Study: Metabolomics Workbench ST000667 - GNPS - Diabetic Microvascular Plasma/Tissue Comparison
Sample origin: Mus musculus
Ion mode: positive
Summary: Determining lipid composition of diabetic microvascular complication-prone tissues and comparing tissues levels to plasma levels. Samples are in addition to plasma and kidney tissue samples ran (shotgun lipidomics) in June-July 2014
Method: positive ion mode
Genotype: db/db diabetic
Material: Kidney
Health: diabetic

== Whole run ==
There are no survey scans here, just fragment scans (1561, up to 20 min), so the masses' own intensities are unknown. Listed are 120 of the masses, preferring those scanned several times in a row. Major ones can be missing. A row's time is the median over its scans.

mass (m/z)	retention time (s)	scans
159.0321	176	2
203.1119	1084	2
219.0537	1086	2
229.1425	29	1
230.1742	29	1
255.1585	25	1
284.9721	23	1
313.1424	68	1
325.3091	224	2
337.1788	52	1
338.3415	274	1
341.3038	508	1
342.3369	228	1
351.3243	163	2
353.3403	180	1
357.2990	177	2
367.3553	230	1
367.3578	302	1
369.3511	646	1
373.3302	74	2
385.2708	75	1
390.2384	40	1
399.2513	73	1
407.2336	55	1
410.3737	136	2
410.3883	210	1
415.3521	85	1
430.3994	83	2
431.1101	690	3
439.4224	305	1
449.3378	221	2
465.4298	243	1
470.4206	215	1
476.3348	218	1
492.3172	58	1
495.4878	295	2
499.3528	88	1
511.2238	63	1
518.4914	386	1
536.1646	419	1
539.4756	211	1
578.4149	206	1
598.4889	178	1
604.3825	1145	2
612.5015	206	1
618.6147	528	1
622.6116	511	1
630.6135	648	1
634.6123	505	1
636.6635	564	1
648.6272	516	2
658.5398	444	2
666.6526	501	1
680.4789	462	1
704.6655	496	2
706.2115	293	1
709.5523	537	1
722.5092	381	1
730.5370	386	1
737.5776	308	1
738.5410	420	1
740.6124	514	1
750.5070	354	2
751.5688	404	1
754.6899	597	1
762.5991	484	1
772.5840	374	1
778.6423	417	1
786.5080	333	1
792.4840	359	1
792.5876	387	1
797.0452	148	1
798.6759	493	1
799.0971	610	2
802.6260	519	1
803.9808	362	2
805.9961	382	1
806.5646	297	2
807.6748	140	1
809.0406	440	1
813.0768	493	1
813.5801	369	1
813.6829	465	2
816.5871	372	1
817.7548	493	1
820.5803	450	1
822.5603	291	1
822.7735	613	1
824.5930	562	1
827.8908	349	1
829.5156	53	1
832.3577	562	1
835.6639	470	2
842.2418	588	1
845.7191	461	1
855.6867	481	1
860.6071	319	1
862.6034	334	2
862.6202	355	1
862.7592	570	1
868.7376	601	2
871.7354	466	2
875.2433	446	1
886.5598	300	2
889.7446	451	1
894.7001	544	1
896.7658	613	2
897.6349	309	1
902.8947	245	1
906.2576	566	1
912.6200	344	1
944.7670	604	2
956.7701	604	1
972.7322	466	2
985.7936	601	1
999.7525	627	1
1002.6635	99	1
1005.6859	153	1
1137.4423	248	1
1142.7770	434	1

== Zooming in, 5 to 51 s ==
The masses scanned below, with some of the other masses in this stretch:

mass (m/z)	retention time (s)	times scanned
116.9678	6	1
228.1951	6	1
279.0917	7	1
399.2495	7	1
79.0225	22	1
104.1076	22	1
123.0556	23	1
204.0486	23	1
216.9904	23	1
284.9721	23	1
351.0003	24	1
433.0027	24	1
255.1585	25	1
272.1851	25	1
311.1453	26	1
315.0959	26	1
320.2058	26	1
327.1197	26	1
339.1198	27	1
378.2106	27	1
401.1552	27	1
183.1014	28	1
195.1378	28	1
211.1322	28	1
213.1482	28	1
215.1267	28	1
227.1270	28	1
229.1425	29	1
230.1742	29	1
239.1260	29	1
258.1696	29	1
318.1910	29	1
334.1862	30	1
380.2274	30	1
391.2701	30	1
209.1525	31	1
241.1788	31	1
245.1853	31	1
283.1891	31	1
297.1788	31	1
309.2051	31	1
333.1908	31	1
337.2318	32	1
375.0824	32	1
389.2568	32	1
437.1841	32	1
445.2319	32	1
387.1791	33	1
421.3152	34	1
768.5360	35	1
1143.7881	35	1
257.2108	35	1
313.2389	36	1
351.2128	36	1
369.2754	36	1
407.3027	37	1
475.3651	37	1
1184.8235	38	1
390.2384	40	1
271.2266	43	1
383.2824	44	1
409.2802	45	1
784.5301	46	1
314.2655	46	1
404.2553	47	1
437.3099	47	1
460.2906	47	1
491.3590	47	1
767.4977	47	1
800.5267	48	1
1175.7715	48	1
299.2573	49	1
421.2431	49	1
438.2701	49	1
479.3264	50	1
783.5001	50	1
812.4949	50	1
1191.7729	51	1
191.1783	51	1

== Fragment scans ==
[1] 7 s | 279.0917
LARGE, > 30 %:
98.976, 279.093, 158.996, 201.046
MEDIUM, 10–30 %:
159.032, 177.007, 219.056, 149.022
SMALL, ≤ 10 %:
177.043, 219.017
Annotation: The ion is C18H16OP+. Much of the strong signal is not assigned to this ion.

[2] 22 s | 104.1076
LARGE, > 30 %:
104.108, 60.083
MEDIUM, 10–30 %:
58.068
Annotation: Best ion formula, uncertain: C5H14NO+. This scan alone may not settle the call.

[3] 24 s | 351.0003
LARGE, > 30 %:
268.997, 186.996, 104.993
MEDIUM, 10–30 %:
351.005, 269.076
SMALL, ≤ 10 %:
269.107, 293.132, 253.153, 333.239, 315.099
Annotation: Probably not a sample metabolite as such: salt cluster ion, C8H12O8Na5+.

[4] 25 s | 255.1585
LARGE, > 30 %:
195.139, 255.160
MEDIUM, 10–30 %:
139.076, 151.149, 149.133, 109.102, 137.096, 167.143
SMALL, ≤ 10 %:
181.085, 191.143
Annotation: Ion C14H23O4+, likely [M+H]+ of C14H22O4; structure open.
Assigned peaks:
m/z 109.102 C8H13+
m/z 137.096 C9H13O+
m/z 139.076 C8H11O2+
m/z 149.133 C11H17+
m/z 151.149 C11H19+
m/z 167.143 C11H19O+
m/z 191.143 C13H19O+
m/z 195.139 C12H19O2+
m/z 255.160 C14H23O4+ precursor

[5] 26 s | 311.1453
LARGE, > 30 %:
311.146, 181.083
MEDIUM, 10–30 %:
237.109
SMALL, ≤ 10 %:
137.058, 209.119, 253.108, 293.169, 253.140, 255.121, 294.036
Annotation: Best ion formula, uncertain: C14H24NaO6+.
Assigned peaks:
m/z 137.058 C6H10NaO2+
m/z 181.083 C8H14NaO3+
m/z 209.119 C12H17O3+
m/z 237.109 C11H18NaO4+
m/z 253.140 C12H22NaO4+
m/z 255.121 C11H20NaO5+
m/z 311.146 C14H24NaO6+ precursor

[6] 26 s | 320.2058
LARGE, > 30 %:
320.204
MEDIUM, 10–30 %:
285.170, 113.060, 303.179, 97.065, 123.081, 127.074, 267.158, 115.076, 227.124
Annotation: Tentative formulas, best first: C15H30NO6+, score 0.83. Under C15H30NO6+: assigned product ions: 303.179 C15H27O6+, 285.170 C15H25O5+, 267.158 C15H23O4+, 123.081 C8H11O+, 115.076 C6H11O2+, 113.060 C6H9O2+, 97.065 C6H9O+. Neutral losses: H2O + NH3 to 285.170.

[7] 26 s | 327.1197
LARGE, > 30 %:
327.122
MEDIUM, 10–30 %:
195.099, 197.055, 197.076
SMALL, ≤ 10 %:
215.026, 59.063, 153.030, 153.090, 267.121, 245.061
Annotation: Best ion formula, uncertain: C17H20NaO5+.

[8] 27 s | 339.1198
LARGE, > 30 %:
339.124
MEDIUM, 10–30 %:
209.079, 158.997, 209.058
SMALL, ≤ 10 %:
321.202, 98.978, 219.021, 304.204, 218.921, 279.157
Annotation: Not annotated.

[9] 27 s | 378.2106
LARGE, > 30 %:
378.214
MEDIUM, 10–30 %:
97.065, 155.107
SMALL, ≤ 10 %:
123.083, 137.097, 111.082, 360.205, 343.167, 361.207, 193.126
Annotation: Best ion formula, uncertain: C17H32NO8+. The call may need more than this one scan.
Assigned peaks:
m/z 97.065 C6H9O+
m/z 137.097 C9H13O+
m/z 155.107 C9H15O2+
m/z 360.205 C17H30NO7+
m/z 378.214 C17H32NO8+ precursor

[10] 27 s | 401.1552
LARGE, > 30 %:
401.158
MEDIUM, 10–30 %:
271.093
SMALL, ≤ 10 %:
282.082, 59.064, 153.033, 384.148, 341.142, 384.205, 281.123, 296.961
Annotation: Best ion formula, uncertain: C20H26NaO7+.
Assigned peaks:
m/z 271.093 C14H16NaO4+
m/z 401.158 C20H26NaO7+ precursor
Ranked candidates for C20H26O7 [M+Na]+:
diethyl 2,4-diacetyl-3-(4-methoxyphenyl)pentanedioate, CCOC(=O)C(C(C)=O)C(c1ccc(OC)cc1)C(C(C)=O)C(=O)OCC 0.23
not listed 0.77

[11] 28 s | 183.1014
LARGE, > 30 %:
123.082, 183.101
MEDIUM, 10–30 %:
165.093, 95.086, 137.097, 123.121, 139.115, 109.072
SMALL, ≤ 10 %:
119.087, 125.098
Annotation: Best ion formula, uncertain: C10H15O3+. Possibly formed in the source.
Assigned peaks:
m/z 95.086 C7H11+
m/z 123.082 C8H11O+
m/z 137.097 C9H13O+
m/z 183.101 C10H15O3+ precursor

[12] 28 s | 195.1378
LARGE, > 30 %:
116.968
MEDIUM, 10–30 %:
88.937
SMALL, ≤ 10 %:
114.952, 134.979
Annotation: The ion is C12H19O2+. Another ion of the same compound would help confirm this. Much of the strong signal is not assigned to this ion.

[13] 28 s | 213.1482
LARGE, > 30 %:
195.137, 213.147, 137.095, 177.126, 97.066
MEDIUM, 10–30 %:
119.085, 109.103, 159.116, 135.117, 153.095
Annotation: Ion C12H21O3+, likely [M+H]+ of C12H20O3; structure open.
Assigned peaks:
m/z 97.066 C6H9O+
m/z 119.085 C9H11+
m/z 135.117 C10H15+
m/z 137.095 C9H13O+
m/z 159.116 C12H15+
m/z 177.126 C12H17O+
m/z 195.137 C12H19O2+
m/z 213.147 C12H21O3+ precursor

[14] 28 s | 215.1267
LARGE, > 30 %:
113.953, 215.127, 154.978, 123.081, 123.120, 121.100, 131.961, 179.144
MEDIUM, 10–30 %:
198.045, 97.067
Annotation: Best ion formula, uncertain: C11H19O4+. Much of the strong signal is not assigned to this ion.

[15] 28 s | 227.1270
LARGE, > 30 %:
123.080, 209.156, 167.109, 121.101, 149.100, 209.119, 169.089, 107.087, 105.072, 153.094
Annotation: By mass alone: 121.101 C9H13+.

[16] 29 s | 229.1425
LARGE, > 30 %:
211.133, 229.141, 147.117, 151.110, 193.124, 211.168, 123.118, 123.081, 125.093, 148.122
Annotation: Neutral losses: H2O to 211.133. By mass alone: 123.118 C9H15+.

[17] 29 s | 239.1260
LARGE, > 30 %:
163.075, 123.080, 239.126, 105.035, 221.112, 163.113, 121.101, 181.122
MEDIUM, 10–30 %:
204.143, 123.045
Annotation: Best ion formula, uncertain: C13H19O4+.
Assigned peaks:
m/z 105.035 C7H5O+
m/z 121.101 C9H13+
m/z 123.045 C7H7O2+
m/z 123.080 C8H11O+
m/z 163.075 C10H11O2+
m/z 163.113 C11H15O+
m/z 181.122 C11H17O2+
m/z 239.126 C13H19O4+ precursor

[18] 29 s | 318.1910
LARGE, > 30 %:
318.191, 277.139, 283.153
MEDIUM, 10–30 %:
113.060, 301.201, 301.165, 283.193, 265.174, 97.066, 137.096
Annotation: Neutral losses: NH3 to 301.165.

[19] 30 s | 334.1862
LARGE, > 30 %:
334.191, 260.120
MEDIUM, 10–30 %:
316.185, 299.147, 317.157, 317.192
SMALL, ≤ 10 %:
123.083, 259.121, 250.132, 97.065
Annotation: No annotation.

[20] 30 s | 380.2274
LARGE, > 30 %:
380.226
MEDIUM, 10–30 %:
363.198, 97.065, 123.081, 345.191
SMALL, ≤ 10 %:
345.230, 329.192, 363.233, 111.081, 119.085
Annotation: Tentative formulas, best first: C21H34NO3S+, score 0.09. Neutral losses: H2O + NH3 to 345.191. By mass alone: 119.085 C9H11+.

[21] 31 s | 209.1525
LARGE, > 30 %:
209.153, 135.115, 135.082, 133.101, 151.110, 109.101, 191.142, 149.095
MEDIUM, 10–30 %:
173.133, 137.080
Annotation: Best ion formula, uncertain: C13H21O2+. The call may need more than this one scan.

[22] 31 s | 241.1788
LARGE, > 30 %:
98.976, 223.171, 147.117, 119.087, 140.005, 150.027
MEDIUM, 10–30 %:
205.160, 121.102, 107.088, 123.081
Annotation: Best ion formula, uncertain: C14H25O3+. Much of the strong signal is not assigned to this ion.

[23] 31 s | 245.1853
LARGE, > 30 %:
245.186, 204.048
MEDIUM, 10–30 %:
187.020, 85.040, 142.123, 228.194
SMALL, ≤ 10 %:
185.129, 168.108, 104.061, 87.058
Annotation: Best ion formula, uncertain: C12H25N2O3+.

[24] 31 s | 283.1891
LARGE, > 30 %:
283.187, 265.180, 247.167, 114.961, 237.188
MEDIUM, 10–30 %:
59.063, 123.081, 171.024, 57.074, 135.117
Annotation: Neutral losses: H2O to 265.180. By mass alone: 135.117 C10H15+.

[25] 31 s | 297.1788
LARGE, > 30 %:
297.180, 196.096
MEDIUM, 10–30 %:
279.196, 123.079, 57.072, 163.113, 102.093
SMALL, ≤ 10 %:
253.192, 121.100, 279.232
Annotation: Neutral losses: CO2 to 253.192. By mass alone: 102.093 C5H12NO+.

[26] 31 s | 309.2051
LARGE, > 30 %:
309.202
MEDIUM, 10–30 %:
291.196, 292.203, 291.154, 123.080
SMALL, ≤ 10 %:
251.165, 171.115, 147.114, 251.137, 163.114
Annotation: Neutral losses: H2O to 291.196.

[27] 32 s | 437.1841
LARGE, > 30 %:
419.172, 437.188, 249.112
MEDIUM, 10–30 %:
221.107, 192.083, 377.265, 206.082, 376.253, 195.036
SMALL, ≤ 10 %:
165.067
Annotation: Best ion formula, uncertain: C23H26ClN6O+.
Assigned peaks:
m/z 221.107 C15H13N2+
m/z 249.112 C15H13N4+
m/z 419.172 C23H24ClN6+
m/z 437.188 C23H26ClN6O+ precursor
Ranked candidates for C23H25ClN6O [M+H]+:
CCCCc1nc(CO)c(Cl)n1Cc1ccc(-c2ccccc2-c2nnnn2C)cc1 0.40
CCCCc1nc(Cl)c(CO)n1Cc1ccc(-c2ccccc2-c2nnnn2C)cc1 0.09
not listed 0.51

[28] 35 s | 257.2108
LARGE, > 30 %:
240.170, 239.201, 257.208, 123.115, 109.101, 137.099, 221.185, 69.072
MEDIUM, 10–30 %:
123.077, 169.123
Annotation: Best ion formula, uncertain: C15H29O3+. Much of the strong signal is not assigned to this ion.

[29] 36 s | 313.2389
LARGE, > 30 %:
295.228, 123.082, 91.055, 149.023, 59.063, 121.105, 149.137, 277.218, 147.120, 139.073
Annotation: Tentative formulas, best first: C18H33O4+, score 0.67. Top candidate: [M+H]+ of C18H32O4. Under C18H33O4+: fragments: 295.228 C18H31O3+, 277.218 C18H29O2+, 123.082 C8H11O+, 91.055 C7H7+. Neutral losses: H2O to 295.228, 2 H2O to 277.218.

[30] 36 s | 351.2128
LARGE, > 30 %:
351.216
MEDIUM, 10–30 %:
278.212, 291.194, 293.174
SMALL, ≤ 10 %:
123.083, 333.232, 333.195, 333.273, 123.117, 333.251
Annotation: Neutral losses: C2H4O2 to 291.194. By mass alone: 123.117 C9H15+.

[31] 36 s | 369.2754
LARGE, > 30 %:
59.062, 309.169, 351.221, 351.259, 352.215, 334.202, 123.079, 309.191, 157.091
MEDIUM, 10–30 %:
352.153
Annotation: Unassigned.

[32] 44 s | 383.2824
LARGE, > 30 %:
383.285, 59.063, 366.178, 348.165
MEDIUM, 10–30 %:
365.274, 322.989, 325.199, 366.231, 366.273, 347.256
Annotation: Neutral losses: H2O to 365.274.

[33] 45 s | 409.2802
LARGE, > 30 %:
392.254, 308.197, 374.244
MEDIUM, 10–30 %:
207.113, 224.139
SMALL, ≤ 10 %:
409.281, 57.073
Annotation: Best ion formula, uncertain: C21H37N4O4+.
Assigned peaks:
m/z 207.113 C11H15N2O2+
m/z 224.139 C11H18N3O2+
m/z 308.197 C16H26N3O3+
m/z 374.244 C21H32N3O3+
m/z 392.254 C21H34N3O4+
m/z 409.281 C21H37N4O4+ precursor
Ranked candidates for C21H33N3O4 [M+NH4]+:
CC(C)(C)C(=O)Nc1cc(NC(=O)C(C)(C)C)c(O)c(NC(=O)C(C)(C)C)c1 (in silico) 0.17
not listed 0.83

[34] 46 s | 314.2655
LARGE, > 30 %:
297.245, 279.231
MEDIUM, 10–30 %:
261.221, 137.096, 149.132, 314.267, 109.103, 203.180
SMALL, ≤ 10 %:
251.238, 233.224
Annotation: Neutral losses: H2O + NH3 to 279.231.

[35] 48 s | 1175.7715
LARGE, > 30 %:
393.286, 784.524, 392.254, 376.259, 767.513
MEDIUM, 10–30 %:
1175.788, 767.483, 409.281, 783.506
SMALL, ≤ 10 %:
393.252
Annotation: Best ion formula, uncertain: C58H103N12O13+.
Ranked candidates for C58H102N12O13 [M+H]+:
Trichorozin-III, CCC(C)C(NC(=O)C(CC(N)=O)NC(=O)C(C)(C)NC(C)=O)C(=O)NC(CC(C)C)C(=O)NC(C)(C)C(=O)N1CCCC1C(=O)NC(C(=O)NC(CC(C)C)C(=O)NC(C)(C)C(=O)N1CCCC1C(=O)NC(CO)CC(C)C)C(C)CC 0.06
Hypomurocin A-4, CCC(C)C(NC(=O)C(CCC(N)=O)NC(=O)C(C)(C)NC(C)=O)C(=O)NC(C(=O)NC(C)(C)C(=O)N1CCCC1C(=O)NC(CC(C)C)C(=O)NC(CC(C)C)C(=O)NC(C)(C)C(=O)N1CCCC1C(=O)NC(CO)CC(C)C)C(C)C 0.06
Hypomurocin A-2, CCC(C)(NC(C)=O)C(=O)NC(CCC(N)=O)C(=O)NC(C(=O)NC(C(=O)NC(C)(C)C(=O)N1CCCC1C(=O)NC(CC(C)C)C(=O)NC(CC(C)C)C(=O)NC(C)(C)C(=O)N1CCCC1C(=O)NC(CO)CC(C)C)C(C)C)C(C)C 0.06
CCC(C)C(NC(=O)C(CC(N)=O)NC(=O)C(C)(C)NC(C)=O)C(=O)NC(C(=O)NC(C)(C)C(=O)N1CCCC1C(=O)NC(CC(C)C)C(=O)NC(CC(C)C)C(=O)NC(C)(C)C(=O)N1CCCC1C(=O)NC(CO)CC(C)C)C(C)CC 0.04
not listed 0.78

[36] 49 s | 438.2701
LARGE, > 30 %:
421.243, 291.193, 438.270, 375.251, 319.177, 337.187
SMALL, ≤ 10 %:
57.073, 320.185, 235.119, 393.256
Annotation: Ion C21H36N5O5+, likely [M+NH4]+ of C21H32N4O5; structure open.
Assigned peaks:
m/z 235.119 C11H15N4O2+
m/z 291.193 C13H27N2O5+
m/z 319.177 C16H23N4O3+
m/z 320.185 C18H26NO4+
m/z 337.187 C16H25N4O4+
m/z 421.243 C21H33N4O5+
m/z 438.270 C21H36N5O5+ precursor
Ranked candidates for C21H32N4O5 [M+NH4]+:
CC(C)(C)C(=O)Nc1cc(NC(=O)C(C)(C)C)c([N+](=O)[O-])cc1NC(=O)C(C)(C)C (in silico) 0.20
not listed 0.80

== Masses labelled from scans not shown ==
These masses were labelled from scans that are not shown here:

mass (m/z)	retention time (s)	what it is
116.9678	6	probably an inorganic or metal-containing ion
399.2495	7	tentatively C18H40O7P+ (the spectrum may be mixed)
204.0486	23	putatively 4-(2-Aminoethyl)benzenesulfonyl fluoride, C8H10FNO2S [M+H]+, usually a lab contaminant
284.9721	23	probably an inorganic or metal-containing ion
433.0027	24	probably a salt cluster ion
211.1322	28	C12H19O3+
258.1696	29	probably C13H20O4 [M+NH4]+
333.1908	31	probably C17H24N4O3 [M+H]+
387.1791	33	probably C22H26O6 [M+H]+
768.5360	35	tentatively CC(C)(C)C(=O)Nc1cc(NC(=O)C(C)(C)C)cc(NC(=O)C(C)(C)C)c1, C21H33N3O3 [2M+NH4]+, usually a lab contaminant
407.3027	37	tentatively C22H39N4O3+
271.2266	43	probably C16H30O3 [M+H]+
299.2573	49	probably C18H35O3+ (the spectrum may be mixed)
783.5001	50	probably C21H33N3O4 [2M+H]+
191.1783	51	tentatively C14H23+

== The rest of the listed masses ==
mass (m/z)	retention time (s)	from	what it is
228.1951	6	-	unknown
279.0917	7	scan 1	probably C18H16OP+ (the spectrum may be mixed)
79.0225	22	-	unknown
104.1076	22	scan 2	tentatively C5H14NO+
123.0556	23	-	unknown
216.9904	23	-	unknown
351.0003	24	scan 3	probably a salt cluster ion
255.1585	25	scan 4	probably C14H22O4 [M+H]+
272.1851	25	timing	probably [M+NH4]+ of the molecule that gives 255.1585 (C14H22O4)
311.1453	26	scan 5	tentatively C14H24NaO6+
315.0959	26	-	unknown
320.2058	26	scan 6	unknown
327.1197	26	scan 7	tentatively C17H20NaO5+
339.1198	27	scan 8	unknown
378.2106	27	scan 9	tentatively C17H32NO8+
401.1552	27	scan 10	tentatively C20H26NaO7+
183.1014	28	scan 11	tentatively C10H15O3+
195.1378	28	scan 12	probably C12H19O2+ (the spectrum may be mixed)
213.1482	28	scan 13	probably C12H20O3 [M+H]+
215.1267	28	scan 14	tentatively C11H19O4+ (the spectrum may be mixed)
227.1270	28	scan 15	unknown
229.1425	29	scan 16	unknown
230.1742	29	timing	probably [M+NH4]+ of the molecule that gives 213.1482 (C12H20O3)
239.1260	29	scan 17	tentatively C13H19O4+
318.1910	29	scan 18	unknown
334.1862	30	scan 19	unknown
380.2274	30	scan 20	unknown
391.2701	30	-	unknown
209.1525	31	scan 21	tentatively C13H21O2+
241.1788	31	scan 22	tentatively C14H25O3+ (the spectrum may be mixed)
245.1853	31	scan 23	tentatively C12H25N2O3+
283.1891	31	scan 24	unknown
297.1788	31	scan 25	unknown
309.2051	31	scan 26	unknown
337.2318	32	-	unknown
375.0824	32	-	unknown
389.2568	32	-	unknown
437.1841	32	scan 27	tentatively C23H26ClN6O+
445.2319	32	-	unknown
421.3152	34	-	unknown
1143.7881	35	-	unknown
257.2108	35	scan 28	tentatively C15H29O3+ (the spectrum may be mixed)
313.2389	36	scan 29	unknown
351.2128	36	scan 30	unknown
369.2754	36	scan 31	unknown
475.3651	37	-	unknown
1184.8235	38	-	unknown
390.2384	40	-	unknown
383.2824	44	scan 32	unknown
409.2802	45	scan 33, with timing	probably [M+NH4]+ of the molecule that gives 783.5001 (C21H33N3O4)
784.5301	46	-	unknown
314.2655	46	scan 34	unknown
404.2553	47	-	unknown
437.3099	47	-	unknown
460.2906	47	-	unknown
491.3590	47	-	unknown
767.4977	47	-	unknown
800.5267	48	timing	probably [2M+NH4]+ of the molecule that gives 783.5001 (C21H33N3O4)
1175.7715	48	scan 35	tentatively C58H103N12O13+
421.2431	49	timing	probably [M+H]+ of the molecule that gives 438.2701 (C21H32N4O5)
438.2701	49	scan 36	probably C21H32N4O5 [M+NH4]+
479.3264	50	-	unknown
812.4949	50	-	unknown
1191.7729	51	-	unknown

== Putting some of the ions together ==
- At 25 s, 2 masses probably come from one molecule, C14H22O4: 255.1585 [M+H]+ and 272.1851 [M+NH4]+.
- At 28 s, 2 masses probably come from one molecule, C12H20O3: 213.1482 [M+H]+ and 230.1742 [M+NH4]+.
- At 49 s, 2 masses probably come from one molecule, C21H32N4O5: 438.2701 [M+NH4]+ and 421.2431 [M+H]+.
- At 50 s, 3 masses probably come from one molecule, C21H33N3O4: 783.5001 [2M+H]+, 409.2802 [M+NH4]+ and 800.5267 [2M+NH4]+.